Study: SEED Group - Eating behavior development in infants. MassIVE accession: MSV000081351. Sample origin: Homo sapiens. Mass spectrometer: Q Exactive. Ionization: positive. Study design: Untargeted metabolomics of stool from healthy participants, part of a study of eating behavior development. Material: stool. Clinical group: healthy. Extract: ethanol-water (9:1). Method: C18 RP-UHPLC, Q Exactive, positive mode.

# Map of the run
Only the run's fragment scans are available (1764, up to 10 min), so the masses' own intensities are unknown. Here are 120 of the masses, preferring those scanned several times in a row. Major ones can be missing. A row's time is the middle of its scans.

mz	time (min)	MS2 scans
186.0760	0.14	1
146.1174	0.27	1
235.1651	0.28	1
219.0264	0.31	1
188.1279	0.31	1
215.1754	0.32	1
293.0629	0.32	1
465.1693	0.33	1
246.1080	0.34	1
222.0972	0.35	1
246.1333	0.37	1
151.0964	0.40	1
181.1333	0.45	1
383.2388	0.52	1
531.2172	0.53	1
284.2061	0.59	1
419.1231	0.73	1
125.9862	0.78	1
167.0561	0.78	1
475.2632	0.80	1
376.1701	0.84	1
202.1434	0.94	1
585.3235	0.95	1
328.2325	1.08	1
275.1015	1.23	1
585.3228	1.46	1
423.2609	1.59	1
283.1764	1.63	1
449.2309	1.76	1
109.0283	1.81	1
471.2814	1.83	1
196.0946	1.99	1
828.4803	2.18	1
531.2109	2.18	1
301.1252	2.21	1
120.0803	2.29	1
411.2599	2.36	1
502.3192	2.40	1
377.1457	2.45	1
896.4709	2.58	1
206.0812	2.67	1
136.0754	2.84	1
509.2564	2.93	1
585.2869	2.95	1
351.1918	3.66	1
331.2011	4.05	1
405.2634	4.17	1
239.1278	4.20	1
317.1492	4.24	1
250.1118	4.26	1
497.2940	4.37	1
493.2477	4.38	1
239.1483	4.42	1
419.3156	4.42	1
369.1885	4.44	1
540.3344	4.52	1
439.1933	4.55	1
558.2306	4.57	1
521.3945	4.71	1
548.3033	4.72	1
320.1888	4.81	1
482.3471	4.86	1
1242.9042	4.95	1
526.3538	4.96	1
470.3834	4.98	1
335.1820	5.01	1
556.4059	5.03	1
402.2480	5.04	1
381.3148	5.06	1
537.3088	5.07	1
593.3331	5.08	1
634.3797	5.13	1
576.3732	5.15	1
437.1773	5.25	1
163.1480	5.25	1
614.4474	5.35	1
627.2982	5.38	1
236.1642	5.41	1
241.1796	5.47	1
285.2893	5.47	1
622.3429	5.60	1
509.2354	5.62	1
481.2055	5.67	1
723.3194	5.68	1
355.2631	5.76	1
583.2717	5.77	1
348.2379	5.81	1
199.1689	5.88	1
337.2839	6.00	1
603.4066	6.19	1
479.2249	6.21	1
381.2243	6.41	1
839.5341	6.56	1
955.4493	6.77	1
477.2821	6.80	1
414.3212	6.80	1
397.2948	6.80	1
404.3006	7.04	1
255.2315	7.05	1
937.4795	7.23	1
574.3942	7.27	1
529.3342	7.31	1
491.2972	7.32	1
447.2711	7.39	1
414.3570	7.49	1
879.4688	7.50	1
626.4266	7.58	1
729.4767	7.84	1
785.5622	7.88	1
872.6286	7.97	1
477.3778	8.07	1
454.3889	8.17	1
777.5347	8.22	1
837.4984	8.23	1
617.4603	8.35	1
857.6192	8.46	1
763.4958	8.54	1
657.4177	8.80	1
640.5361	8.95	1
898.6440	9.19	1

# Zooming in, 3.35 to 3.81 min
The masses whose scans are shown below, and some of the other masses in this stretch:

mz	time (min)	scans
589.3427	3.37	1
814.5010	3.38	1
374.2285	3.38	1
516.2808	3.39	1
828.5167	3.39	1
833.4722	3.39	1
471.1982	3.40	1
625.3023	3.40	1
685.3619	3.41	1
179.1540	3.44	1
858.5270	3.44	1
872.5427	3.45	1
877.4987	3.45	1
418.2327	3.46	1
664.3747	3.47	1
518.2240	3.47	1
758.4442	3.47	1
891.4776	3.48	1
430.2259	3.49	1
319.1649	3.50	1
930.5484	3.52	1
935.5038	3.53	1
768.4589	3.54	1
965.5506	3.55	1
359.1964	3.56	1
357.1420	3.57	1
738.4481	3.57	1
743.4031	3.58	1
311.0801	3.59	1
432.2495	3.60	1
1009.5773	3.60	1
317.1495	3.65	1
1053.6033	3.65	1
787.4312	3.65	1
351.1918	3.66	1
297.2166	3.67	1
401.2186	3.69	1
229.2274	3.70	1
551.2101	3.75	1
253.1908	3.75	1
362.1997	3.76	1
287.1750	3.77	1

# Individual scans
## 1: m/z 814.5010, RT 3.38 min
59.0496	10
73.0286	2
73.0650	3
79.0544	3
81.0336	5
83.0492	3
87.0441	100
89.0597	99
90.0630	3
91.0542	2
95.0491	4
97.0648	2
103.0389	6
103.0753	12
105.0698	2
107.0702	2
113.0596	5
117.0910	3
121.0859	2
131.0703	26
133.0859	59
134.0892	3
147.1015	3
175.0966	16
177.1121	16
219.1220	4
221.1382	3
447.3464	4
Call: Likely formula C35H72O19 ([M+NH4]+, ion C35H76NO19+). A better scan would help confirm this.
Assigned peaks:
447.3464 C28H47O4+
177.1121 C8H17O4+
175.0966 C8H15O4+
131.0703 C6H11O3+
113.0596 C6H9O2+
103.0753 C5H11O2+
103.0389 C4H7O3+
95.0491 C6H7O+
89.0597 C4H9O2+
87.0441 C4H7O2+
81.0336 C5H5O+
59.0496 C3H7O+
Chance of each structure for C35H72O19 [M+NH4]+:
OCCOCCOCCOCCOCCOCCOCCOCCOCCOCCOCCOCCOCCOCCOCCOCCOCC(O)CO (in silico) 0.06
OCCOCCOCCOCCOCC(COCCOCCOCCO)(COCCOCCOCCOCCO)COCCOCCOCCOCCO 0.04
something else 0.90

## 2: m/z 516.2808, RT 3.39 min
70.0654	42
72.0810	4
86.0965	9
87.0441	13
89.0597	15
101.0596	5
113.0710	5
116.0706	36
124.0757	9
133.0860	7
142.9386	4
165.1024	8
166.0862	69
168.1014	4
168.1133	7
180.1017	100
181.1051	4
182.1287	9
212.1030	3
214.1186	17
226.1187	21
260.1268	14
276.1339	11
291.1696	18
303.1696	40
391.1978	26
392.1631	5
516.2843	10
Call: Ion formula probably C26H38N5O6+.
Assigned peaks:
516.2843 C26H38N5O6+ (precursor)
391.1978 C19H27N4O5+
303.1696 C17H23N2O3+
291.1696 C16H23N2O3+
276.1339 C14H18N3O3+
260.1268 C13H16N4O2+•
226.1187 C10H16N3O3+
214.1186 C9H16N3O3+
182.1287 C9H16N3O+
180.1017 C10H14NO2+
168.1133 C8H14N3O+
168.1014 C9H14NO2+
166.0862 C9H12NO2+
165.1024 C9H13N2O+
124.0757 C7H10NO+
116.0706 C5H10NO2+
113.0710 C5H9N2O+
101.0596 C5H9O2+
87.0441 C4H7O2+
86.0965 C5H12N+
70.0654 C4H8N+

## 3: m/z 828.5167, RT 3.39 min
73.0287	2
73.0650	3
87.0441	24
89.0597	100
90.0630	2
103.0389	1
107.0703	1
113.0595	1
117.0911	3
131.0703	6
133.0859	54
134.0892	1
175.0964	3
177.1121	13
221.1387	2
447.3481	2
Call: [M+NH4]+ of C36H74O19, probably OCCOCCOCCOCCOCCOCCOCCOCCOCCOCCOCCOCCOCCOCCOCCOCCOCCOCCO. Class: Organooxygen compounds.
Assigned peaks:
177.1121 C8H17O4+
131.0703 C6H11O3+
89.0597 C4H9O2+
87.0441 C4H7O2+
Chance of each structure for C36H74O19 [M+NH4]+:
OCCOCCOCCOCCOCCOCCOCCOCCOCCOCCOCCOCCOCCOCCOCCOCCOCCOCCO 0.70
something else 0.30

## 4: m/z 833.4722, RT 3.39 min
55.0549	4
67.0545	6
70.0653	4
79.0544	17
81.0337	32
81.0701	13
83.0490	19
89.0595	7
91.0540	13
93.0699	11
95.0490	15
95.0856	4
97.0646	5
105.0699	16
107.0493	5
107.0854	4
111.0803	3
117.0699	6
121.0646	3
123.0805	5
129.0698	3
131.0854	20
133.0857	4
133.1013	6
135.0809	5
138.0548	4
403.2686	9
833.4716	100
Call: Comes out with scan 3, and the two masses fit one molecule, C36H74O19, as [M+NH4]+ there and [M+Na]+ here. From this scan alone: By mass alone: 138.0548 C7H8NO2+, 135.0809 C9H11O+, 131.0854 C10H11+, 129.0698 C10H9+, 123.0805 C8H11O+, 121.0646 C8H9O+, 117.0699 C9H9+, 111.0803 C7H11O+, 107.0854 C8H11+, 107.0493 C7H7O+, 105.0699 C8H9+, 97.0646 C6H9O+, 95.0856 C7H11+, 95.0490 C6H7O+, 93.0699 C7H9+, 91.0540 C7H7+, 89.0595 C4H9O2+, 83.0490 C5H7O+, 81.0701 C6H9+, 81.0337 C5H5O+, 79.0544 C6H7+, 70.0653 C4H8N+, 67.0545 C5H7+, 55.0549 C4H7+. Possible markers: 91.0540 (benzyl or tropylium), 89.0595 (polyethylene glycol unit). No confident formula. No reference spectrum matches.

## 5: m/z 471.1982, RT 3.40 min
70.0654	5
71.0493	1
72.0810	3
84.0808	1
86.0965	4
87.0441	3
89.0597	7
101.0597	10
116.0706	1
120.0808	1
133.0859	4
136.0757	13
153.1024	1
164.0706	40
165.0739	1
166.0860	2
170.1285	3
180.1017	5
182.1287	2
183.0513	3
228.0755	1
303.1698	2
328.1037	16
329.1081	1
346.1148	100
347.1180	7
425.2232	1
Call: By mass alone: 136.0757 C8H10NO+, 101.0597 C5H9O2+, 89.0597 C4H9O2+. No confident formula. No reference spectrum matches.

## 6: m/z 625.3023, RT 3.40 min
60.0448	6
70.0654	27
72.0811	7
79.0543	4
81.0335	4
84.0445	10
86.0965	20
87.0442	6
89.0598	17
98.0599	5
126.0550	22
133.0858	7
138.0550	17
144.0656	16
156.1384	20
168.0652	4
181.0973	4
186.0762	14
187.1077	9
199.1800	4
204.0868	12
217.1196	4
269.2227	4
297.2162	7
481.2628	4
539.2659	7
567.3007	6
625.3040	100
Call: By mass alone: 156.1384 C9H18NO+, 144.0656 C6H10NO3+, 138.0550 C7H8NO2+, 126.0550 C6H8NO2+, 98.0599 C5H8NO+, 89.0598 C4H9O2+, 87.0442 C4H7O2+, 86.0965 C5H12N+, 84.0445 C4H6NO+, 81.0335 C5H5O+, 79.0543 C6H7+, 72.0811 C4H10N+, 70.0654 C4H8N+, 60.0448 C2H6NO+. Possible markers: 89.0598 (polyethylene glycol unit), 86.0965 (leucine or isoleucine immonium), 84.0445 (glutamate or glutamine fragment). No confident formula. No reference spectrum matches.

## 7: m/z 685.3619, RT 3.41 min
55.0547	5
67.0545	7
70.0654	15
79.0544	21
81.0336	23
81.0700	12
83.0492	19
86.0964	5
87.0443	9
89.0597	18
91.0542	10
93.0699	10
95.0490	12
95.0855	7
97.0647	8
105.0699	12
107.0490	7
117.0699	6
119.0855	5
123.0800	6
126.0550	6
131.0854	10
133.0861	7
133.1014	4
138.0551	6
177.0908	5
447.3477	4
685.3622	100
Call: By mass alone: 138.0551 C7H8NO2+, 131.0854 C10H11+, 126.0550 C6H8NO2+, 119.0855 C9H11+, 117.0699 C9H9+, 107.0490 C7H7O+, 105.0699 C8H9+, 97.0647 C6H9O+, 95.0855 C7H11+, 95.0490 C6H7O+, 93.0699 C7H9+, 91.0542 C7H7+, 89.0597 C4H9O2+, 87.0443 C4H7O2+, 86.0964 C5H12N+, 83.0492 C5H7O+, 81.0700 C6H9+, 81.0336 C5H5O+, 79.0544 C6H7+, 70.0654 C4H8N+, 67.0545 C5H7+, 55.0547 C4H7+. Possible markers: 91.0542 (benzyl or tropylium), 89.0597 (polyethylene glycol unit), 86.0964 (leucine or isoleucine immonium). No confident formula. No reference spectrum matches.

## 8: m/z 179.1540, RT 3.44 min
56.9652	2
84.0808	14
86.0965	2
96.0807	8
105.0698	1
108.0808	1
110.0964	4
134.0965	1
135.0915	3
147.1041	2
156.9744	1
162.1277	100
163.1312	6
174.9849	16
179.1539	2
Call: Likely formula C11H18N2 ([M+H]+, ion C11H19N2+).
Assigned peaks:
179.1539 C11H19N2+ (precursor)
162.1277 C11H16N+ (loss of NH3)
96.0807 C6H10N+ (loss of C5H9N)
84.0808 C5H10N+ (loss of C6H9N)

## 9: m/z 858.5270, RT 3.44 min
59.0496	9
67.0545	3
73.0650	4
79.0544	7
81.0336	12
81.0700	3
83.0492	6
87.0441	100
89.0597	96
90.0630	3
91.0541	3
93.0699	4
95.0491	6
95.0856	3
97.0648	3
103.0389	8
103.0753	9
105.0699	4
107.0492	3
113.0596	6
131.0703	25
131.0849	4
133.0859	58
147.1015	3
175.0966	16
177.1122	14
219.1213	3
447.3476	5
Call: By mass alone: 131.0703 C6H11O3+, 113.0596 C6H9O2+, 103.0753 C5H11O2+, 103.0389 C4H7O3+, 95.0491 C6H7O+, 89.0597 C4H9O2+, 87.0441 C4H7O2+, 83.0492 C5H7O+, 81.0336 C5H5O+, 79.0544 C6H7+, 59.0496 C3H7O+. Possible markers: 89.0597 (polyethylene glycol unit). No confident formula. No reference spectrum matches.

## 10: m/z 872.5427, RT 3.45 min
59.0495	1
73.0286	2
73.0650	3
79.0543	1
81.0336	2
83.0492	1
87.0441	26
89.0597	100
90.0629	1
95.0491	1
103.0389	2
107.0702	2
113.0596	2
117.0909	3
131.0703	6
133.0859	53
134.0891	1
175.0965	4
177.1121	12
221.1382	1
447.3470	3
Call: [M+NH4]+ of C38H78O20, probably OCCOCCOCCOCCOCCOCCOCCOCCOCCOCCOCCOCCOCCOCCOCCOCCOCCOCCOCCO. Class: Organooxygen compounds.
Assigned peaks:
177.1121 C8H17O4+
131.0703 C6H11O3+
89.0597 C4H9O2+
87.0441 C4H7O2+
Chance of each structure for C38H78O20 [M+NH4]+:
OCCOCCOCCOCCOCCOCCOCCOCCOCCOCCOCCOCCOCCOCCOCCOCCOCCOCCOCCO 0.73
something else 0.27

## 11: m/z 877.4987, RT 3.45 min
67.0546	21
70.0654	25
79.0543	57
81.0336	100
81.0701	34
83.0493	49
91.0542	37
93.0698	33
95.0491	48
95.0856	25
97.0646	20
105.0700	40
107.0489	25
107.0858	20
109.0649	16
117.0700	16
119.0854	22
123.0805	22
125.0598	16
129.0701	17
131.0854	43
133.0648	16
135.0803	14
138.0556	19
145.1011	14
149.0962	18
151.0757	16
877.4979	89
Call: Comes out with scan 10, and together they fit one molecule, C38H78O20, as [M+NH4]+ there and [M+Na]+ here. From this scan alone: By mass alone: 151.0757 C9H11O2+, 149.0962 C10H13O+, 145.1011 C11H13+, 138.0556 C7H8NO2+, 135.0803 C9H11O+, 131.0854 C10H11+, 129.0701 C10H9+, 125.0598 C7H9O2+, 123.0805 C8H11O+, 119.0854 C9H11+, 117.0700 C9H9+, 109.0649 C7H9O+, 107.0858 C8H11+, 105.0700 C8H9+, 97.0646 C6H9O+, 95.0856 C7H11+, 95.0491 C6H7O+, 93.0698 C7H9+, 91.0542 C7H7+, 83.0493 C5H7O+, 81.0701 C6H9+, 81.0336 C5H5O+, 79.0543 C6H7+, 70.0654 C4H8N+, 67.0546 C5H7+. Possible markers: 91.0542 (benzyl or tropylium), 70.0654 (proline immonium). No confident formula. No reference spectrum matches.

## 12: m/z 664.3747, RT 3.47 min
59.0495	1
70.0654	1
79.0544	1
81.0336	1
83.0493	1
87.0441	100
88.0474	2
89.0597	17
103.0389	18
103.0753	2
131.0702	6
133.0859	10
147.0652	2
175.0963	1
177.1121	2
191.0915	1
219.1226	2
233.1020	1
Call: By mass alone: 131.0702 C6H11O3+, 103.0389 C4H7O3+, 89.0597 C4H9O2+, 87.0441 C4H7O2+. Possible markers: 89.0597 (polyethylene glycol unit). Candidate ion formulas, none certain: C28H58NO16+, score 0.36. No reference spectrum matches.

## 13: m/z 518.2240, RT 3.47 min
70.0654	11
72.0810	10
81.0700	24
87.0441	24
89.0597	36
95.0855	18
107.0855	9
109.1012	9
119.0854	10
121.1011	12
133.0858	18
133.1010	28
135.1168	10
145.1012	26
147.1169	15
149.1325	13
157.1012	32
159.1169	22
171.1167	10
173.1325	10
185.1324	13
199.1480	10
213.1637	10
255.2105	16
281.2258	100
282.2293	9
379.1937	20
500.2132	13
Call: Neutral losses: H2O to 500.2132. Candidate ion formulas, none certain: C23H36NO12+, score 0.83; C24H40NO7S2+, score 0.08. Under C23H36NO12+: fragment formulas: 500.2132 C23H34NO11+, 281.2258 C21H29+, 255.2105 C19H27+, 213.1637 C16H21+, 199.1480 C15H19+, 185.1324 C14H17+, 173.1325 C13H17+, 171.1167 C13H15+, 159.1169 C12H15+, 157.1012 C12H13+, 149.1325 C11H17+, 147.1169 C11H15+, 145.1012 C11H13+, 135.1168 C10H15+, 121.1011 C9H13+, 119.0854 C9H11+, 109.1012 C8H13+, 107.0855 C8H11+, 95.0855 C7H11+, 89.0597 C4H9O2+, 87.0441 C4H7O2+, 81.0700 C6H9+, 72.0810 C4H10N+, 70.0654 C4H8N+. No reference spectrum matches.

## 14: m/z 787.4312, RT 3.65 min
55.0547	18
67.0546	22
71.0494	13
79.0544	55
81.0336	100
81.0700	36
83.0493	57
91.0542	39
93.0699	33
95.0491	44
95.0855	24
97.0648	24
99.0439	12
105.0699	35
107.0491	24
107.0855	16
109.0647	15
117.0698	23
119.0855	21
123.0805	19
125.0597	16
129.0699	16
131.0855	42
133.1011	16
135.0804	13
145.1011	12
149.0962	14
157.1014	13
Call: By mass alone: 157.1014 C12H13+, 149.0962 C10H13O+, 145.1011 C11H13+, 135.0804 C9H11O+, 131.0855 C10H11+, 129.0699 C10H9+, 125.0597 C7H9O2+, 123.0805 C8H11O+, 119.0855 C9H11+, 117.0698 C9H9+, 109.0647 C7H9O+, 107.0855 C8H11+, 107.0491 C7H7O+, 105.0699 C8H9+, 99.0439 C5H7O2+, 97.0648 C6H9O+, 95.0855 C7H11+, 95.0491 C6H7O+, 93.0699 C7H9+, 91.0542 C7H7+, 83.0493 C5H7O+, 81.0700 C6H9+, 81.0336 C5H5O+, 79.0544 C6H7+, 71.0494 C4H7O+, 67.0546 C5H7+, 55.0547 C4H7+. Possible markers: 91.0542 (benzyl or tropylium). No confident formula. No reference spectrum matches.

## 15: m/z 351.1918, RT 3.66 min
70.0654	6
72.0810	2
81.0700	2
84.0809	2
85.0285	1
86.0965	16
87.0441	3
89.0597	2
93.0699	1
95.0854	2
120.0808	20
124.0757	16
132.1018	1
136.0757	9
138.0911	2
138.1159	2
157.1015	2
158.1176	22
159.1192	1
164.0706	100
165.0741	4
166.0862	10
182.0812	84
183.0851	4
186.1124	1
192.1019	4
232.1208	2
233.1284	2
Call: By mass alone: 158.1176 C8H16NO2+, 136.0757 C8H10NO+, 124.0757 C7H10NO+, 120.0808 C8H10N+, 86.0965 C5H12N+, 70.0654 C4H8N+. Possible markers: 120.0808 (phenylalanine immonium), 86.0965 (leucine or isoleucine immonium). Candidate ion formulas, none certain: C18H27N2O5+, score 0.36. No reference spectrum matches.

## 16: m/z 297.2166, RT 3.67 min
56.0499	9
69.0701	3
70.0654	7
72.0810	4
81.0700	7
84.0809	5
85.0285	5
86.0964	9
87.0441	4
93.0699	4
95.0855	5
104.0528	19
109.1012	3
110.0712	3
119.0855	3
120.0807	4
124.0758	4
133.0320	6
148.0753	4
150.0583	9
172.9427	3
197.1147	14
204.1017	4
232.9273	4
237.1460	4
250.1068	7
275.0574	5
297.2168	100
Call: By mass alone: 124.0758 C7H10NO+, 120.0807 C8H10N+, 119.0855 C9H11+, 109.1012 C8H13+, 95.0855 C7H11+, 93.0699 C7H9+, 87.0441 C4H7O2+, 86.0964 C5H12N+, 85.0285 C4H5O2+, 84.0809 C5H10N+, 81.0700 C6H9+, 72.0810 C4H10N+, 70.0654 C4H8N+, 69.0701 C5H9+, 56.0499 C3H6N+. Possible markers: 120.0807 (phenylalanine immonium), 86.0964 (leucine or isoleucine immonium), 84.0809 (lysine or pipecolate immonium). No confident formula. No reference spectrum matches.

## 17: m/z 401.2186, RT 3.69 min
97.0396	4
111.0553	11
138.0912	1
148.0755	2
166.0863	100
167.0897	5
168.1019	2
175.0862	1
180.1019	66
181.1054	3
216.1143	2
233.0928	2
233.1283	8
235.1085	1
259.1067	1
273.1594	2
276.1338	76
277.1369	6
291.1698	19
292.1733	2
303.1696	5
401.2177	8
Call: By mass alone: 111.0553 C5H7N2O+. Candidate ion formulas, none certain: C21H29N4O4+, score 0.19. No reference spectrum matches.

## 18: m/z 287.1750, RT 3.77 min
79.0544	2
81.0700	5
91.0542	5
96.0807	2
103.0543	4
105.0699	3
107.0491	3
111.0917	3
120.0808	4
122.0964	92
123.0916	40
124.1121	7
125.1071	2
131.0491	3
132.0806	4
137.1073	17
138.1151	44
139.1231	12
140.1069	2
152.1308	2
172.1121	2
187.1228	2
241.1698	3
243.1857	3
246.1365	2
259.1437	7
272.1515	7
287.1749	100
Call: Likely formula C17H22N2O2 ([M+H]+, ion C17H23N2O2+).
Assigned peaks:
287.1749 C17H23N2O2+ (precursor)
259.1437 C15H19N2O2+ (loss of C2H4)
139.1231 C8H15N2+
137.1073 C8H13N2+
124.1121 C8H14N+
123.0916 C7H11N2+
122.0964 C8H12N+
120.0808 C8H10N+
103.0543 C8H7+
91.0542 C7H7+
81.0700 C6H9+

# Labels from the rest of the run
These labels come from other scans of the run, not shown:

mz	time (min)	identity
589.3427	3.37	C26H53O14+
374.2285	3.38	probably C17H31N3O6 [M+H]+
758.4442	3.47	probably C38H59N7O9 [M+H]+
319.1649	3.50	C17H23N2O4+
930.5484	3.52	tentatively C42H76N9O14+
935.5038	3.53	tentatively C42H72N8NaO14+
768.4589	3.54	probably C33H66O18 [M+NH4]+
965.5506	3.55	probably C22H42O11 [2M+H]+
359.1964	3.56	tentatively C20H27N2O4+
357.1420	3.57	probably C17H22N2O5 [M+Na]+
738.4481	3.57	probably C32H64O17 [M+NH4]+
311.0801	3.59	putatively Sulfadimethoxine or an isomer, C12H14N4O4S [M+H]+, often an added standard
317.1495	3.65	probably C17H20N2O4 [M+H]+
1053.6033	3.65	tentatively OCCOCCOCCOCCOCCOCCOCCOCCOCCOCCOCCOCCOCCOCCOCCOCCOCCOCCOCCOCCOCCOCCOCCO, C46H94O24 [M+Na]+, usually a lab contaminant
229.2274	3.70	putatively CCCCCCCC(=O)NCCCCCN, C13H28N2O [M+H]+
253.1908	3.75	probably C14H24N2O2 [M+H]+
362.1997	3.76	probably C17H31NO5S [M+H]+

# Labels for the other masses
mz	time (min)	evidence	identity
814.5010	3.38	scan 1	probably C35H72O19 [M+NH4]+
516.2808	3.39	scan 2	tentatively C26H38N5O6+
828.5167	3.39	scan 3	likely OCCOCCOCCOCCOCCOCCOCCOCCOCCOCCOCCOCCOCCOCCOCCOCCOCCOCCO, C36H74O19 [M+NH4]+, usually a lab contaminant
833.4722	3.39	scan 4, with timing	probably [M+Na]+ of the molecule that gives 828.5167 (C36H74O19), usually a lab contaminant
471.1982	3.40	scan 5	unknown
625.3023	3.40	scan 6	unknown
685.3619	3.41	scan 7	unknown
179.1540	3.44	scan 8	probably C11H18N2 [M+H]+
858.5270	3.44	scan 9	unknown
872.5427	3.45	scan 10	likely OCCOCCOCCOCCOCCOCCOCCOCCOCCOCCOCCOCCOCCOCCOCCOCCOCCOCCOCCO, C38H78O20 [M+NH4]+, usually a lab contaminant
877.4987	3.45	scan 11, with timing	probably [M+Na]+ of the molecule that gives 872.5427 (C38H78O20), usually a lab contaminant
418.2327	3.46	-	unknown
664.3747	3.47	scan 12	unknown
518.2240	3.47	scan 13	unknown
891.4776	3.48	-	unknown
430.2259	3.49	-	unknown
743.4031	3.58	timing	probably [M+Na]+ of the molecule that gives 738.4481 (C32H64O17)
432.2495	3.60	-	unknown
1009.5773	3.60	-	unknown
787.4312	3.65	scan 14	unknown
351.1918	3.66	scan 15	unknown
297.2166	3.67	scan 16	unknown
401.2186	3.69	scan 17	unknown
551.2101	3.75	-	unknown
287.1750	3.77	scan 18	probably C17H22N2O2 [M+H]+

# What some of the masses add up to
- At 3.39 min, 2 masses probably come from one molecule, likely OCCOCCOCCOCCOCCOCCOCCOCCOCCOCCOCCOCCOCCOCCOCCOCCOCCOCCO (C36H74O19), usually a lab contaminant: 828.5167 [M+NH4]+ and 833.4722 [M+Na]+.
- At 3.45 min, 2 masses probably come from one molecule, likely OCCOCCOCCOCCOCCOCCOCCOCCOCCOCCOCCOCCOCCOCCOCCOCCOCCOCCOCCO (C38H78O20), usually a lab contaminant: 872.5427 [M+NH4]+ and 877.4987 [M+Na]+.
- At 3.57 min, 2 masses probably come from one molecule, C32H64O17: 738.4481 [M+NH4]+ and 743.4031 [M+Na]+.